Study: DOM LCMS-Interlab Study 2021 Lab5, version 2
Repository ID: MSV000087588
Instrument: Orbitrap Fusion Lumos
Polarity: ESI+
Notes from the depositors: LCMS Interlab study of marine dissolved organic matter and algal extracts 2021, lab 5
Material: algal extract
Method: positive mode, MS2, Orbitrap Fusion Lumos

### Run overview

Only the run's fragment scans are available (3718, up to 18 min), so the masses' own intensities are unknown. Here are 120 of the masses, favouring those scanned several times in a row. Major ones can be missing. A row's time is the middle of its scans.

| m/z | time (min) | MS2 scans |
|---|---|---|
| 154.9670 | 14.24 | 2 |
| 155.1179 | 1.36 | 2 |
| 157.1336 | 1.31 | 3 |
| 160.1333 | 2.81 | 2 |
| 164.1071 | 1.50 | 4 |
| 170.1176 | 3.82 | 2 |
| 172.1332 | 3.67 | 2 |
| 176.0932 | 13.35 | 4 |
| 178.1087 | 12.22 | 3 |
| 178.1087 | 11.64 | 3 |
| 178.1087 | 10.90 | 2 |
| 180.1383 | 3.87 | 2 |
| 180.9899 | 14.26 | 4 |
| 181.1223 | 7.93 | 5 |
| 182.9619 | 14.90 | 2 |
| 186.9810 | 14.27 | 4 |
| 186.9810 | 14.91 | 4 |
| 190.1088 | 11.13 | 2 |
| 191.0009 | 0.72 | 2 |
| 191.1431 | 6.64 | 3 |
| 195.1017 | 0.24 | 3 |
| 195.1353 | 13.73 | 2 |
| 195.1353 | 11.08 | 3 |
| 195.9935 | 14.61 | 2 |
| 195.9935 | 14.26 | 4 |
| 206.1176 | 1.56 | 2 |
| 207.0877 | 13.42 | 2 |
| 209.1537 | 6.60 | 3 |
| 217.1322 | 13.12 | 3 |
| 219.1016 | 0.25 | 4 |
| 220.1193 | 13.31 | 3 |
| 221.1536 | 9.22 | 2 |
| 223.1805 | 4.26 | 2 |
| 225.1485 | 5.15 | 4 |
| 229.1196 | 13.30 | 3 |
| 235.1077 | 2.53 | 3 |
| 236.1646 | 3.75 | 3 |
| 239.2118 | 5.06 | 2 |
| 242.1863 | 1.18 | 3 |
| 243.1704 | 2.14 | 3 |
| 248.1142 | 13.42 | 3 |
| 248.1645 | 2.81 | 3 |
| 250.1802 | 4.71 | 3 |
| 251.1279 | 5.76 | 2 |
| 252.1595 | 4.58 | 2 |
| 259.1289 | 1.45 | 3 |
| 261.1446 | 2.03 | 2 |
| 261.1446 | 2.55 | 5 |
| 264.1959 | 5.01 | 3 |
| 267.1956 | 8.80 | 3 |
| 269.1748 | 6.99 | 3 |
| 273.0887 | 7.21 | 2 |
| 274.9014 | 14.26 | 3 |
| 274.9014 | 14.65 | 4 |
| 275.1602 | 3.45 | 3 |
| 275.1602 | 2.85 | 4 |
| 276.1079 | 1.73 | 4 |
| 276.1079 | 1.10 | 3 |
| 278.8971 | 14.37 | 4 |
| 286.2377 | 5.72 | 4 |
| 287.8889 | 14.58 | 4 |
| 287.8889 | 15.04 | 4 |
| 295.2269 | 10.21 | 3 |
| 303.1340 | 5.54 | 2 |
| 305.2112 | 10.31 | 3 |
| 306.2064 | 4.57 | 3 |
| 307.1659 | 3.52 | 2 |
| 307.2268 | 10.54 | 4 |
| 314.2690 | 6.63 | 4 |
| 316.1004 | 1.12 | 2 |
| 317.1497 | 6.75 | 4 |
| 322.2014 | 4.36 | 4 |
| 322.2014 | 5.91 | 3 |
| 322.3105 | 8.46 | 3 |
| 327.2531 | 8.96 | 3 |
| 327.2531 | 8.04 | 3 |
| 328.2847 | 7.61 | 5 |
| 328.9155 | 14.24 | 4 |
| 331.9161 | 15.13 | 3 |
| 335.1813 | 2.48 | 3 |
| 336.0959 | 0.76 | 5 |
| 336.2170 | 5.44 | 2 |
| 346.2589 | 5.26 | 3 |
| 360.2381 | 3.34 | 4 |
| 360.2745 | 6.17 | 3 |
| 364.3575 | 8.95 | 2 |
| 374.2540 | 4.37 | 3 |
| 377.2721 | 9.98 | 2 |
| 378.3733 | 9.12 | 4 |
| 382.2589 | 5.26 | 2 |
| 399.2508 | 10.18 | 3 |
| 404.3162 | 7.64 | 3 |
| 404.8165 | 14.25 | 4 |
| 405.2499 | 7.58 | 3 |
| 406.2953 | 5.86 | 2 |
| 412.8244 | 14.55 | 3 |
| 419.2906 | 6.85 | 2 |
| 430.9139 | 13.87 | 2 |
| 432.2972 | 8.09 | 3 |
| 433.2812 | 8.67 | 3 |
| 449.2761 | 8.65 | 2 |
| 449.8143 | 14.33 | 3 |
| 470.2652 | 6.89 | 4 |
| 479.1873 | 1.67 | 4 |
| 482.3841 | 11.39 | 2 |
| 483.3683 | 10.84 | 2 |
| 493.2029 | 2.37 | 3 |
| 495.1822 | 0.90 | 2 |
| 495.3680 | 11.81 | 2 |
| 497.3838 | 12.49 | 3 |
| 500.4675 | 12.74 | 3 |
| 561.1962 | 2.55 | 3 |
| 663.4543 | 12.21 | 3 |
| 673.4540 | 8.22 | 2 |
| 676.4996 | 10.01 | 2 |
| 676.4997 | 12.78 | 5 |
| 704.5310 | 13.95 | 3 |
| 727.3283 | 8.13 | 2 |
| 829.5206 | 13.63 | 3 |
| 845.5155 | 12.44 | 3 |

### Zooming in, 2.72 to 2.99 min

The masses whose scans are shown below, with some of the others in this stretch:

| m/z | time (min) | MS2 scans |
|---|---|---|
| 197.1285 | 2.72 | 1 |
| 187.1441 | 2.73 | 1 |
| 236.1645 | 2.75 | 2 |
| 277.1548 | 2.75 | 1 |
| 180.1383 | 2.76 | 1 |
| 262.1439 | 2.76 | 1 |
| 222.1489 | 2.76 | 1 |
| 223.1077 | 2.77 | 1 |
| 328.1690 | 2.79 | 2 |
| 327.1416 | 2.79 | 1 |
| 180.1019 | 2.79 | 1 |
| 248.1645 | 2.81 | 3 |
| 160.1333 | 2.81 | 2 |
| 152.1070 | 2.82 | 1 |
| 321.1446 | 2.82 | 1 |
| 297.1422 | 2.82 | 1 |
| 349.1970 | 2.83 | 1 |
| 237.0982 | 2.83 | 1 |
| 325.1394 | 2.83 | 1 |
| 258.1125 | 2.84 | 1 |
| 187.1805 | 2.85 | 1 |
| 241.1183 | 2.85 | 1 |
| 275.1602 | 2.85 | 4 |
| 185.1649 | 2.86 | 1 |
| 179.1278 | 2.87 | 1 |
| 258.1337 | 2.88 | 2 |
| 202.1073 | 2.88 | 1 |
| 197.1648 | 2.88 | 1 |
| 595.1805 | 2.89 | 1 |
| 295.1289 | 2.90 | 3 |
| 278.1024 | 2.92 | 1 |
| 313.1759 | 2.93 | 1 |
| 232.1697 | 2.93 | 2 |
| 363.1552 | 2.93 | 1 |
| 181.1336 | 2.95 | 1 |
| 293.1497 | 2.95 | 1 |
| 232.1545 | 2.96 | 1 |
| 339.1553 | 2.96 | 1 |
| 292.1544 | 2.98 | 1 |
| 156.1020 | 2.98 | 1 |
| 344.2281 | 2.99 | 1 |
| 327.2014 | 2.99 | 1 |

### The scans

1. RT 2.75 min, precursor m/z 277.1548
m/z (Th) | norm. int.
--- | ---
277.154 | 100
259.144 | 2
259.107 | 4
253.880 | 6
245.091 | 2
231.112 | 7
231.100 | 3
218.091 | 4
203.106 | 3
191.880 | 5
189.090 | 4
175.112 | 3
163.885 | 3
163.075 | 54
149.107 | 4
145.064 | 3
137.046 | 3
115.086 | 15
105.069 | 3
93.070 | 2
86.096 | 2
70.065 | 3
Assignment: Tentative composition C15H21N2O3+.
Fragment ions: 70.065 C4H8N+; 86.096 C5H12N+; 93.070 C7H9+; 105.069 C8H9+; 115.086 C5H11N2O+; 145.064 C10H9O+; 149.107 C9H13N2+; 163.075 C10H11O2+; 175.112 C12H15O+; 189.090 C12H13O2+; 203.106 C13H15O2+; 231.100 C14H15O3+; 231.112 C13H15N2O2+; 259.144 C15H19N2O2+; 277.154 C15H21N2O3+ (precursor)

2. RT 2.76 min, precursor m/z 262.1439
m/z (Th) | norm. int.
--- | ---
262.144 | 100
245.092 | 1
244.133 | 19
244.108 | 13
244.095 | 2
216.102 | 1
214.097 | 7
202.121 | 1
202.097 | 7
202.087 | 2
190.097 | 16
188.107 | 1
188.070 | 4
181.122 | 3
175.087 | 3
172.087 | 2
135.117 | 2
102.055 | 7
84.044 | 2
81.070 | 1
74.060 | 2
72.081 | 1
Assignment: Composition C15H20NO3+; not identified further.
Fragment ions: 72.081 C4H10N+; 74.060 C3H8NO+; 81.070 C6H9+; 84.044 C4H6NO+; 102.055 C4H8NO2+; 135.117 C10H15+; 181.122 C11H17O2+; 188.070 C11H10NO2+; 188.107 C12H14NO+; 202.121 C13H16NO+; 214.097 C14H14O2+•; 244.108 C15H16O3+•; 244.133 C15H18NO2+; 262.144 C15H20NO3+ (precursor)

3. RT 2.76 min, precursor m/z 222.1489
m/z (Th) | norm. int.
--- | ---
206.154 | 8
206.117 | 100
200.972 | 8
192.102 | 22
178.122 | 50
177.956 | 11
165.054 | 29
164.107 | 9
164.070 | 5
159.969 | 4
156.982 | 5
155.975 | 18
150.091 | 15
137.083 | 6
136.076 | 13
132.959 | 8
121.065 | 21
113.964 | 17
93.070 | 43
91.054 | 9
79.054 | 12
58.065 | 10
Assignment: Composition C13H20NO2+; not identified further.
Fragment ions: 58.065 C3H8N+; 79.054 C6H7+; 91.054 C7H7+; 93.070 C7H9+; 121.065 C8H9O+; 136.076 C8H10NO+; 150.091 C9H12NO+; 164.070 C9H10NO2+; 164.107 C10H14NO+; 178.122 C11H16NO+; 192.102 C11H14NO2+; 206.117 C12H16NO2+

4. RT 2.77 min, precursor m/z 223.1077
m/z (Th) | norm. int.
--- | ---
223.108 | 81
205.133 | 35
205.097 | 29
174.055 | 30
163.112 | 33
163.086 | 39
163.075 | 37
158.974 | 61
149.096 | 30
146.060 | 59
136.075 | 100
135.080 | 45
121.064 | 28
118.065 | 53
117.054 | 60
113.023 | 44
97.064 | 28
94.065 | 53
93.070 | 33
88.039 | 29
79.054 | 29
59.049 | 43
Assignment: C11H15N2O3+; most likely C11H14N2O3 as [M+H]+. No structure assigned.
Fragment ions: 59.049 C3H7O+; 79.054 C6H7+; 88.039 C3H6NO2+; 93.070 C7H9+; 94.065 C6H8N+; 97.064 C6H9O+; 113.023 C5H5O3+; 117.054 C5H9O3+; 118.065 C8H8N+; 121.064 C8H9O+; 135.080 C9H11O+; 136.075 C8H10NO+; 146.060 C9H8NO+; 149.096 C10H13O+; 163.075 C10H11O2+; 163.086 C9H11N2O+; 174.055 C10H8NO2+; 205.097 C11H13N2O2+; 223.108 C11H15N2O3+ (precursor)

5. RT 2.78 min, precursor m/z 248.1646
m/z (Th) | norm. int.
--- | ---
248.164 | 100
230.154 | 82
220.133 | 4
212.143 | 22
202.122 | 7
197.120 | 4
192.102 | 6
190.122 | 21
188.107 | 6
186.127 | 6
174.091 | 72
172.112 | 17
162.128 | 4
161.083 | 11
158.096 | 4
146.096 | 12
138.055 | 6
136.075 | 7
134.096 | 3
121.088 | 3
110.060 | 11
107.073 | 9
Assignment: C15H22NO2+; most likely C15H21NO2 as [M+H]+. No structure assigned.
Fragment ions: 107.073 C7H9N+•; 110.060 C6H8NO+; 134.096 C9H12N+; 136.075 C8H10NO+; 138.055 C7H8NO2+; 146.096 C10H12N+; 158.096 C11H12N+; 161.083 C10H11NO+•; 162.128 C11H16N+; 172.112 C12H14N+; 174.091 C11H12NO+; 186.127 C13H16N+; 188.107 C12H14NO+; 190.122 C12H16NO+; 192.102 C11H14NO2+; 202.122 C13H16NO+; 212.143 C15H18N+; 220.133 C13H18NO2+; 230.154 C15H20NO+; 248.164 C15H22NO2+ (precursor)
Possible structures for C15H21NO2 [M+H]+ (probability): Cc1cccc(C(=O)C2CC(C)(C)OC2(C)C)n1: 5%; Cc1ccnc(C(=O)C2CC(C)(C)OC2(C)C)c1: 5%; not listed: 90%

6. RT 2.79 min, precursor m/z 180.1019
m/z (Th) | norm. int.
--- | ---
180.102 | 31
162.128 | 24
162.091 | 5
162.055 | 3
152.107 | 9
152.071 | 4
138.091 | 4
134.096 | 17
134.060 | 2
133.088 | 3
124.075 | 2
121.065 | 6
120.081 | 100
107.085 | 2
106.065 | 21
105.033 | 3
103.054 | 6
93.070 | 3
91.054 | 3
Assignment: C10H14NO2+; most likely C10H13NO2 as [M+H]+. No structure assigned.
Fragment ions: 103.054 C8H7+; 106.065 C7H8N+; 120.081 C8H10N+; 121.065 C8H9O+; 134.096 C9H12N+; 152.107 C9H14NO+; 162.091 C10H12NO+; 180.102 C10H14NO2+ (precursor)
Possible structures for C10H13NO2 [M+H]+ (probability): Methyl l-phenylalaninate, COC(=O)C(N)Cc1ccccc1: 15%; not listed: 85%

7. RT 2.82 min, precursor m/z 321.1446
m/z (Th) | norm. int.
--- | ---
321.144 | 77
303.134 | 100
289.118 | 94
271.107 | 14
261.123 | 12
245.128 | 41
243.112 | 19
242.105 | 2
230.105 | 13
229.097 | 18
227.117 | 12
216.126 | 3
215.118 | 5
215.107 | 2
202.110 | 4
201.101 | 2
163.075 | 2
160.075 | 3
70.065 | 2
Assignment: C16H21N2O5+; most likely C16H20N2O5 as [M+H]+. No structure assigned.
Fragment ions: 215.118 C13H15N2O+; 227.117 C14H15N2O+; 229.097 C13H13N2O2+; 230.105 C13H14N2O2+•; 243.112 C14H15N2O2+; 245.128 C14H17N2O2+; 261.123 C14H17N2O3+; 271.107 C15H15N2O3+; 289.118 C15H17N2O4+; 303.134 C16H19N2O4+; 321.144 C16H21N2O5+ (precursor)

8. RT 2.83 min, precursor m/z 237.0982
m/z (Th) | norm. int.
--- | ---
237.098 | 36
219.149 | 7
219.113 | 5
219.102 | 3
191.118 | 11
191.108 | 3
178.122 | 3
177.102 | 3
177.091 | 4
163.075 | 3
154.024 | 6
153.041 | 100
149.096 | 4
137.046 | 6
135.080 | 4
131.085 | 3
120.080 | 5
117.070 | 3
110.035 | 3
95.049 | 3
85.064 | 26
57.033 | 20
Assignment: C10H13N4O3+; most likely C10H12N4O3 as [M+H]+. No structure assigned. A better scan would help confirm this.
Fragment ions: 57.033 C3H5O+; 85.064 C5H9O+; 120.080 C8H10N+; 137.046 C5H5N4O+; 153.041 C5H5N4O2+; 154.024 C5H4N3O3+; 237.098 C10H13N4O3+ (precursor)

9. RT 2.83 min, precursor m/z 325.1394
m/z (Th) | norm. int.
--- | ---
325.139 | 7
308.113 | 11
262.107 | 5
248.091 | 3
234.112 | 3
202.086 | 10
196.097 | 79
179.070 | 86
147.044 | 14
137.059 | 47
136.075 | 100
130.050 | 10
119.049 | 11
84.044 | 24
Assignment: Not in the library, but it fragments like Glutamyltyrosine (NC(CCC(O)=NC(Cc1ccc(O)cc1)C(=O)O)C(=O)O) offset by +14.0157 = +CH2. Formula C15H20N2O6, [M+H]+. Probably one more CH2 (methylated form or homolog); the site is not known.
Fragment ions: 84.044 C4H6NO+; 119.049 C8H7O+; 130.050 C5H8NO3+; 136.075 C8H10NO+; 137.059 C8H9O2+; 147.044 C9H7O2+; 179.070 C10H11O3+; 196.097 C10H14NO3+; 202.086 C12H12NO2+; 248.091 C13H14NO4+; 262.107 C14H16NO4+; 308.113 C15H18NO6+; 325.139 C15H21N2O6+ (precursor)

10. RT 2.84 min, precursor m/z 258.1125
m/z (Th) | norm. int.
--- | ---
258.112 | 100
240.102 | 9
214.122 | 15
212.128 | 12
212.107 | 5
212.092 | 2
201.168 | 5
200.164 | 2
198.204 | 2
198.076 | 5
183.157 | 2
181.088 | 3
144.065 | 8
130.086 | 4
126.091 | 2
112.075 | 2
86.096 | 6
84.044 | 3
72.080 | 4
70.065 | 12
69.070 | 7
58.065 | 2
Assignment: C15H16NO3+; most likely C15H15NO3 as [M+H]+. No structure assigned.
Fragment ions: 58.065 C3H8N+; 69.070 C5H9+; 70.065 C4H8N+; 72.080 C4H10N+; 84.044 C4H6NO+; 112.075 C6H10NO+; 126.091 C7H12NO+; 144.065 C6H10NO3+; 181.088 C13H11N+•; 212.107 C14H14NO+; 214.122 C14H16NO+; 240.102 C15H14NO2+; 258.112 C15H16NO3+ (precursor)

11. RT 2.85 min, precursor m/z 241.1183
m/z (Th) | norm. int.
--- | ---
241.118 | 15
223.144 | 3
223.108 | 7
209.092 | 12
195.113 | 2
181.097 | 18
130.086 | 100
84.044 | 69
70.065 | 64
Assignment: Composition C11H17N2O4+; not identified further.
Fragment ions: 70.065 C4H8N+; 84.044 C4H6NO+; 130.086 C6H12NO2+; 181.097 C9H13N2O2+; 209.092 C10H13N2O3+; 223.108 C11H15N2O3+; 241.118 C11H17N2O4+ (precursor)
Possible structures for C11H16N2O4 [M+H]+ (probability): COC(=O)C1CCCN1C(=O)C1CCC(=O)N1 (in silico): 13%; not listed: 87%

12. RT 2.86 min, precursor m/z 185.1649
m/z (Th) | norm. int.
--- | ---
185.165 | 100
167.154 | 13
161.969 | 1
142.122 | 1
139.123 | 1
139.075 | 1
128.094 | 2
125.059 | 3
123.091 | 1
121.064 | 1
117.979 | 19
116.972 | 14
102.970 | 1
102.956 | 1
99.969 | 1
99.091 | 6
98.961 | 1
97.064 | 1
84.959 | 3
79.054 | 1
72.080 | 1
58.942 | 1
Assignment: Precursor loses H2O to 167.154. Fragments with one fitting formula: 167.154 C10H19N2+, 142.122 C8H16NO+, 139.123 C8H15N2+, 99.091 C5H11N2+, 97.064 C6H9O+, 72.080 C4H10N+.

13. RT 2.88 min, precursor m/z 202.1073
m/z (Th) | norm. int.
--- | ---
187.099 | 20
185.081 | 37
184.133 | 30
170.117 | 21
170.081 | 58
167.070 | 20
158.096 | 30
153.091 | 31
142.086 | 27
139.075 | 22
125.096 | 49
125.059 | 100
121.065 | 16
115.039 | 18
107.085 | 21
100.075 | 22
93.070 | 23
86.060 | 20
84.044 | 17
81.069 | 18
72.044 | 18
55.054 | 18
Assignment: Composition C9H16NO4+; not identified further.
Fragment ions: 55.054 C4H7+; 81.069 C6H9+; 93.070 C7H9+; 107.085 C8H11+; 115.039 C5H7O3+; 121.065 C8H9O+; 125.059 C7H9O2+; 125.096 C8H13O+; 139.075 C8H11O2+; 167.070 C9H11O3+; 170.081 C8H12NO3+; 185.081 C9H13O4+

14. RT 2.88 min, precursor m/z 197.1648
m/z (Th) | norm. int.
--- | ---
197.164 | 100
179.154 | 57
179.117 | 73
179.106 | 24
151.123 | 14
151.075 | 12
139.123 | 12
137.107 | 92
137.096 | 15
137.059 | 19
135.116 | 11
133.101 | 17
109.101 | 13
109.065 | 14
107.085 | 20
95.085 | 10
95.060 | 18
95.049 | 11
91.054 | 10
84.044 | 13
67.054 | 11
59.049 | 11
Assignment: Tentative composition C11H21N2O+.
Fragment ions: 59.049 C3H7O+; 67.054 C5H7+; 84.044 C4H6NO+; 91.054 C7H7+; 95.049 C6H7O+; 95.060 C5H7N2+; 95.085 C7H11+; 107.085 C8H11+; 109.065 C7H9O+; 109.101 C8H13+; 133.101 C10H13+; 135.116 C10H15+; 137.096 C9H13O+; 137.107 C8H13N2+; 139.123 C8H15N2+; 151.123 C9H15N2+; 179.154 C11H19N2+; 197.164 C11H21N2O+ (precursor)

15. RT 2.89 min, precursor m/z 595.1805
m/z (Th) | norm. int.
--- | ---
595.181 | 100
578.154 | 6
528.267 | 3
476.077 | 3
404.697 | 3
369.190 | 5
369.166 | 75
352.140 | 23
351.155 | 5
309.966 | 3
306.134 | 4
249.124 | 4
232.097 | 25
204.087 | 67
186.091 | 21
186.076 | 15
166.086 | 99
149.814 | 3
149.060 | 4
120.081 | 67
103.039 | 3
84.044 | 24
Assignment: Ranked ion formulas (unconfirmed): C31H36BrN2O5+ 0.09. Fragments with one fitting formula: 166.086 C9H12NO2+, 120.081 C8H10N+, 84.044 C4H6NO+.

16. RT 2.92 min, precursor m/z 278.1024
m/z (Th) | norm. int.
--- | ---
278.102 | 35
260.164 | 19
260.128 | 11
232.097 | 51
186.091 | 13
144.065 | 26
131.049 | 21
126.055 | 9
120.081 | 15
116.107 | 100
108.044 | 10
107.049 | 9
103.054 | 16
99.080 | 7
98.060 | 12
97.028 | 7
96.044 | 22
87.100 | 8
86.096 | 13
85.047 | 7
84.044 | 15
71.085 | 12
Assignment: Composition C14H16NO5+; not identified further.
Fragment ions: 71.085 C5H11+; 84.044 C4H6NO+; 96.044 C5H6NO+; 97.028 C5H5O2+; 98.060 C5H8NO+; 99.080 C6H11O+; 103.054 C8H7+; 107.049 C7H7O+; 108.044 C6H6NO+; 120.081 C8H10N+; 126.055 C6H8NO2+; 131.049 C9H7O+; 144.065 C6H10NO3+; 186.091 C12H12NO+; 232.097 C13H14NO3+; 278.102 C14H16NO5+ (precursor)
Possible structures (probability): 2-[[(1R)-1-carboxy-2-phenylethyl]amino]pentanedioic acid, O=C(O)CCC(NC(Cc1ccccc1)C(=O)O)C(=O)O as [M+H-H2O]+: 7%; O=C(O)C1CCC(=O)N1C(Cc1ccccc1)C(=O)O as [M+H]+ (in silico): 3%; not listed: 90%

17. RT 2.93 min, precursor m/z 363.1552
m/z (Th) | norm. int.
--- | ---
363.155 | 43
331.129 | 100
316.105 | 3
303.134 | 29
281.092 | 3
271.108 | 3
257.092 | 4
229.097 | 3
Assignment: C18H23N2O6+; most likely C18H22N2O6 as [M+H]+. No structure assigned.
Fragment ions: 257.092 C14H13N2O3+; 303.134 C16H19N2O4+; 331.129 C17H19N2O5+; 363.155 C18H23N2O6+ (precursor)

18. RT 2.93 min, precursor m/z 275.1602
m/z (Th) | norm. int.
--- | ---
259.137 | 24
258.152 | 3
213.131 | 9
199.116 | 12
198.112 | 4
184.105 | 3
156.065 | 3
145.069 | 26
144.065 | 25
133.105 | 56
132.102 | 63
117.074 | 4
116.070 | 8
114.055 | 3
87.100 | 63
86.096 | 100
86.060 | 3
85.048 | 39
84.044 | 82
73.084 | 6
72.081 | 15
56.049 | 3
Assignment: C12H23N2O5+; most likely C12H22N2O5 as [M+H]+. No structure assigned. Likely class: Carboxylic acids and derivatives. A better scan would help confirm this.
Fragment ions: 72.081 C4H10N+; 84.044 C4H6NO+; 86.096 C5H12N+; 116.070 C5H10NO2+; 132.102 C6H14NO2+; 144.065 C6H10NO3+
Possible structures for C12H22N2O5 [M+H]+ (probability): COC(=O)C(N)CCC(=O)NC(C(=O)OC)C(C)C (in silico): 13%; not listed: 87%

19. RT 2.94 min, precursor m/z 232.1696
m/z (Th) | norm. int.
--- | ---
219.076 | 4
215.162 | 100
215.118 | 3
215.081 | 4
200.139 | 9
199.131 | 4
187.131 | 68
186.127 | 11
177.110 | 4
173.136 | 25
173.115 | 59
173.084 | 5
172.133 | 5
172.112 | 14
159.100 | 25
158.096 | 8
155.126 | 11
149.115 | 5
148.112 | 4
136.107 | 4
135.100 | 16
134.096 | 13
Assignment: Composition C15H22NO+; not identified further. A better scan would help confirm this. Much of the strong signal is not assigned to this ion.

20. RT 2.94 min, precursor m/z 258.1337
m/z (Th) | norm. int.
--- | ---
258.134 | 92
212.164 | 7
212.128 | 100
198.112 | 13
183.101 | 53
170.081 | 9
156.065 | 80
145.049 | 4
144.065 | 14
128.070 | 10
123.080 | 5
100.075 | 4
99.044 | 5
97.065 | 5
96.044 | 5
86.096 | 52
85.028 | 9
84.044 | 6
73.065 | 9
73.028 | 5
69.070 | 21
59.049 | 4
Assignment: Appears at about the same time as scan 18, and the two masses fit one molecule, C12H22N2O5, as [M+H]+ there and [M+H-NH3]+ here. That would make the ion C12H20NO5+.
Fragment ions: 59.049 C3H7O+; 69.070 C5H9+; 73.028 C3H5O2+; 73.065 C4H9O+; 84.044 C4H6NO+; 85.028 C4H5O2+; 86.096 C5H12N+; 96.044 C5H6NO+; 97.065 C6H9O+; 99.044 C5H7O2+; 100.075 C5H10NO+; 123.080 C8H11O+; 128.070 C6H10NO2+; 144.065 C6H10NO3+; 156.065 C7H10NO3+; 170.081 C8H12NO3+; 183.101 C10H15O3+; 198.112 C10H16NO3+; 212.128 C11H18NO3+; 258.134 C12H20NO5+ (precursor)

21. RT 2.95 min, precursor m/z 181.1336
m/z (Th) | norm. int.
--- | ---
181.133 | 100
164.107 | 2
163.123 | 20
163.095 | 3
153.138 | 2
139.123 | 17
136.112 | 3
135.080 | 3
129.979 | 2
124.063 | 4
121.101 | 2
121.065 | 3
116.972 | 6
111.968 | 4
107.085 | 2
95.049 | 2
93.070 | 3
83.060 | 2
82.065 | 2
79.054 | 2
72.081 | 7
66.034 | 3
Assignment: Composition C10H17N2O+; not identified further.
Fragment ions: 66.034 C4H4N+; 72.081 C4H10N+; 79.054 C6H7+; 82.065 C5H8N+; 83.060 C4H7N2+; 93.070 C7H9+; 95.049 C6H7O+; 107.085 C8H11+; 121.065 C8H9O+; 121.101 C9H13+; 124.063 C6H8N2O+•; 135.080 C9H11O+; 136.112 C9H14N+; 139.123 C8H15N2+; 153.138 C9H17N2+; 163.123 C10H15N2+; 164.107 C10H14NO+; 181.133 C10H17N2O+ (precursor)

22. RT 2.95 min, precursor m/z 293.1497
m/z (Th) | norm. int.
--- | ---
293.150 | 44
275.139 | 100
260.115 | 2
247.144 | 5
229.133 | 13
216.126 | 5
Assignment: C15H21N2O4+; most likely C15H20N2O4 as [M+H]+. No structure assigned.
Fragment ions: 229.133 C14H17N2O+; 247.144 C14H19N2O2+; 275.139 C15H19N2O3+; 293.150 C15H21N2O4+ (precursor)

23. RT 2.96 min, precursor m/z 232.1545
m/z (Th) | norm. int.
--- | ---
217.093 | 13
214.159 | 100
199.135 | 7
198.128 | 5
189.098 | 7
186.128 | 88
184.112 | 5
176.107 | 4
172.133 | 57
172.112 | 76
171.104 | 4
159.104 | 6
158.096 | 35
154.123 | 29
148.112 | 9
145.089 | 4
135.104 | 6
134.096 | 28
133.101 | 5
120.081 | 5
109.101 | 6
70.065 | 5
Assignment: Composition C11H22NO4+; not identified further.

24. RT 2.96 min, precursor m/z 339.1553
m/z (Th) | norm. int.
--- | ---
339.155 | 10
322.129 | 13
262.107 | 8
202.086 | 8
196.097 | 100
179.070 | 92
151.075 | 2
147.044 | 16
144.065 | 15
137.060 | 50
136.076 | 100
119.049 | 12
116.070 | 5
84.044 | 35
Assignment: Composition C16H23N2O6+; not identified further. Likely class: Carboxylic acids and derivatives.
Fragment ions: 84.044 C4H6NO+; 116.070 C5H10NO2+; 119.049 C8H7O+; 136.076 C8H10NO+; 137.060 C8H9O2+; 144.065 C6H10NO3+; 147.044 C9H7O2+; 179.070 C10H11O3+; 196.097 C10H14NO3+; 202.086 C12H12NO2+; 262.107 C14H16NO4+; 322.129 C16H20NO6+; 339.155 C16H23N2O6+ (precursor)

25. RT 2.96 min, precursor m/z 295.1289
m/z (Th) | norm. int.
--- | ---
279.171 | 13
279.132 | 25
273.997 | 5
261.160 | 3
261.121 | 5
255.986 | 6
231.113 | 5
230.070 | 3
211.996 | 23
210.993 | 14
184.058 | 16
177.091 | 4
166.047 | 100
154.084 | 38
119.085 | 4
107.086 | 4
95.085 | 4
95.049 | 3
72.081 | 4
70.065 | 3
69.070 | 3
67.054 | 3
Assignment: Composition C14H19N2O5+; not identified further. This ion alone may not settle the call. Much of the strong signal is not assigned to this ion.

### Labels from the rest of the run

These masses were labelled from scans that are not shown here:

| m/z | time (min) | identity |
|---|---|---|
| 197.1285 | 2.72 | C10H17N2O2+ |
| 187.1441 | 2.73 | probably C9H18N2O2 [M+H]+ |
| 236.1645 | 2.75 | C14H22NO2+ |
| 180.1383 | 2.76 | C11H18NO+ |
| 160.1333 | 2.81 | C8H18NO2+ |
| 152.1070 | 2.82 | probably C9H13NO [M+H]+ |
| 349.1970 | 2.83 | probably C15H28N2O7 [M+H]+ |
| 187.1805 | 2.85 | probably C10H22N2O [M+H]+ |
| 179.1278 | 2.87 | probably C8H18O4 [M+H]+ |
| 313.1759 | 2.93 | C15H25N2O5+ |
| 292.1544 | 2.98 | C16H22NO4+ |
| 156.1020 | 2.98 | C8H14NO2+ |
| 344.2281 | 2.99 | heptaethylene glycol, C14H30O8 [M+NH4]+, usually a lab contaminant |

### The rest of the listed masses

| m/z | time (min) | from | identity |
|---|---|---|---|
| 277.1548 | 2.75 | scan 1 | tentatively C15H21N2O3+ |
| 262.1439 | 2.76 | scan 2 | C15H20NO3+ |
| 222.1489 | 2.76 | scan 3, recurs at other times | C13H20NO2+ (perhaps background, or a peak's tail) |
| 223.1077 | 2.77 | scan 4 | probably C11H14N2O3 [M+H]+ |
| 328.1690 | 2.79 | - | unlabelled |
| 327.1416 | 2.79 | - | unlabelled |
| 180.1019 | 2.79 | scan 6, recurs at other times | probably C10H13NO2 [M+H]+ (perhaps background, or a peak's tail) |
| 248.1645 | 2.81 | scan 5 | probably C15H21NO2 [M+H]+ |
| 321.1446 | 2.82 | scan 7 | probably C16H20N2O5 [M+H]+ |
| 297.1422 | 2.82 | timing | probably [M+Na]+ of the molecule that gives 275.1602 (C12H22N2O5) |
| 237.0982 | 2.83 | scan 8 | probably C10H12N4O3 [M+H]+ |
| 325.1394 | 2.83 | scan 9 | probably C15H20N2O6 [M+H]+ |
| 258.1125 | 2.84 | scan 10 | probably C15H15NO3 [M+H]+ |
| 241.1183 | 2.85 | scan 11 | C11H17N2O4+ |
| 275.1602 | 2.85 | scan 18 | probably C12H22N2O5 [M+H]+ |
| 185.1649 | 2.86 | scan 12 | unlabelled |
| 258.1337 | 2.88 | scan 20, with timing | probably [M+H-NH3]+ of the molecule that gives 275.1602 (C12H22N2O5) |
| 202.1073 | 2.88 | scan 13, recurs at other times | C9H16NO4+ (perhaps background, or a peak's tail) |
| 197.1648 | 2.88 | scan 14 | tentatively C11H21N2O+ |
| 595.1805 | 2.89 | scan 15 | unlabelled |
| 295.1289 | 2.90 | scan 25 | probably C14H19N2O5+ (the spectrum may be mixed) |
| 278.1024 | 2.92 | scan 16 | C14H16NO5+ |
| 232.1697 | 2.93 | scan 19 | probably C15H22NO+ (the spectrum may be mixed) |
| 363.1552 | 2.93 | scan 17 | probably C18H22N2O6 [M+H]+ |
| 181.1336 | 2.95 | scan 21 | C10H17N2O+ |
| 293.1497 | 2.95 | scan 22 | probably C15H20N2O4 [M+H]+ |
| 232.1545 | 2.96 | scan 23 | probably C11H22NO4+ |
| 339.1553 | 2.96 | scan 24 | C16H23N2O6+ |
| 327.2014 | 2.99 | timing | probably [M+H]+ of the molecule that gives 344.2281 (heptaethylene glycol), usually a lab contaminant |

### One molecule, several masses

- At 2.85 min, 3 masses probably come from one molecule, C12H22N2O5: 275.1602 [M+H]+, 297.1422 [M+Na]+ and 258.1337 [M+H-NH3]+.
- At 2.99 min, 2 masses probably come from one molecule, heptaethylene glycol (C14H30O8), usually a lab contaminant: 344.2281 [M+NH4]+ and 327.2014 [M+H]+.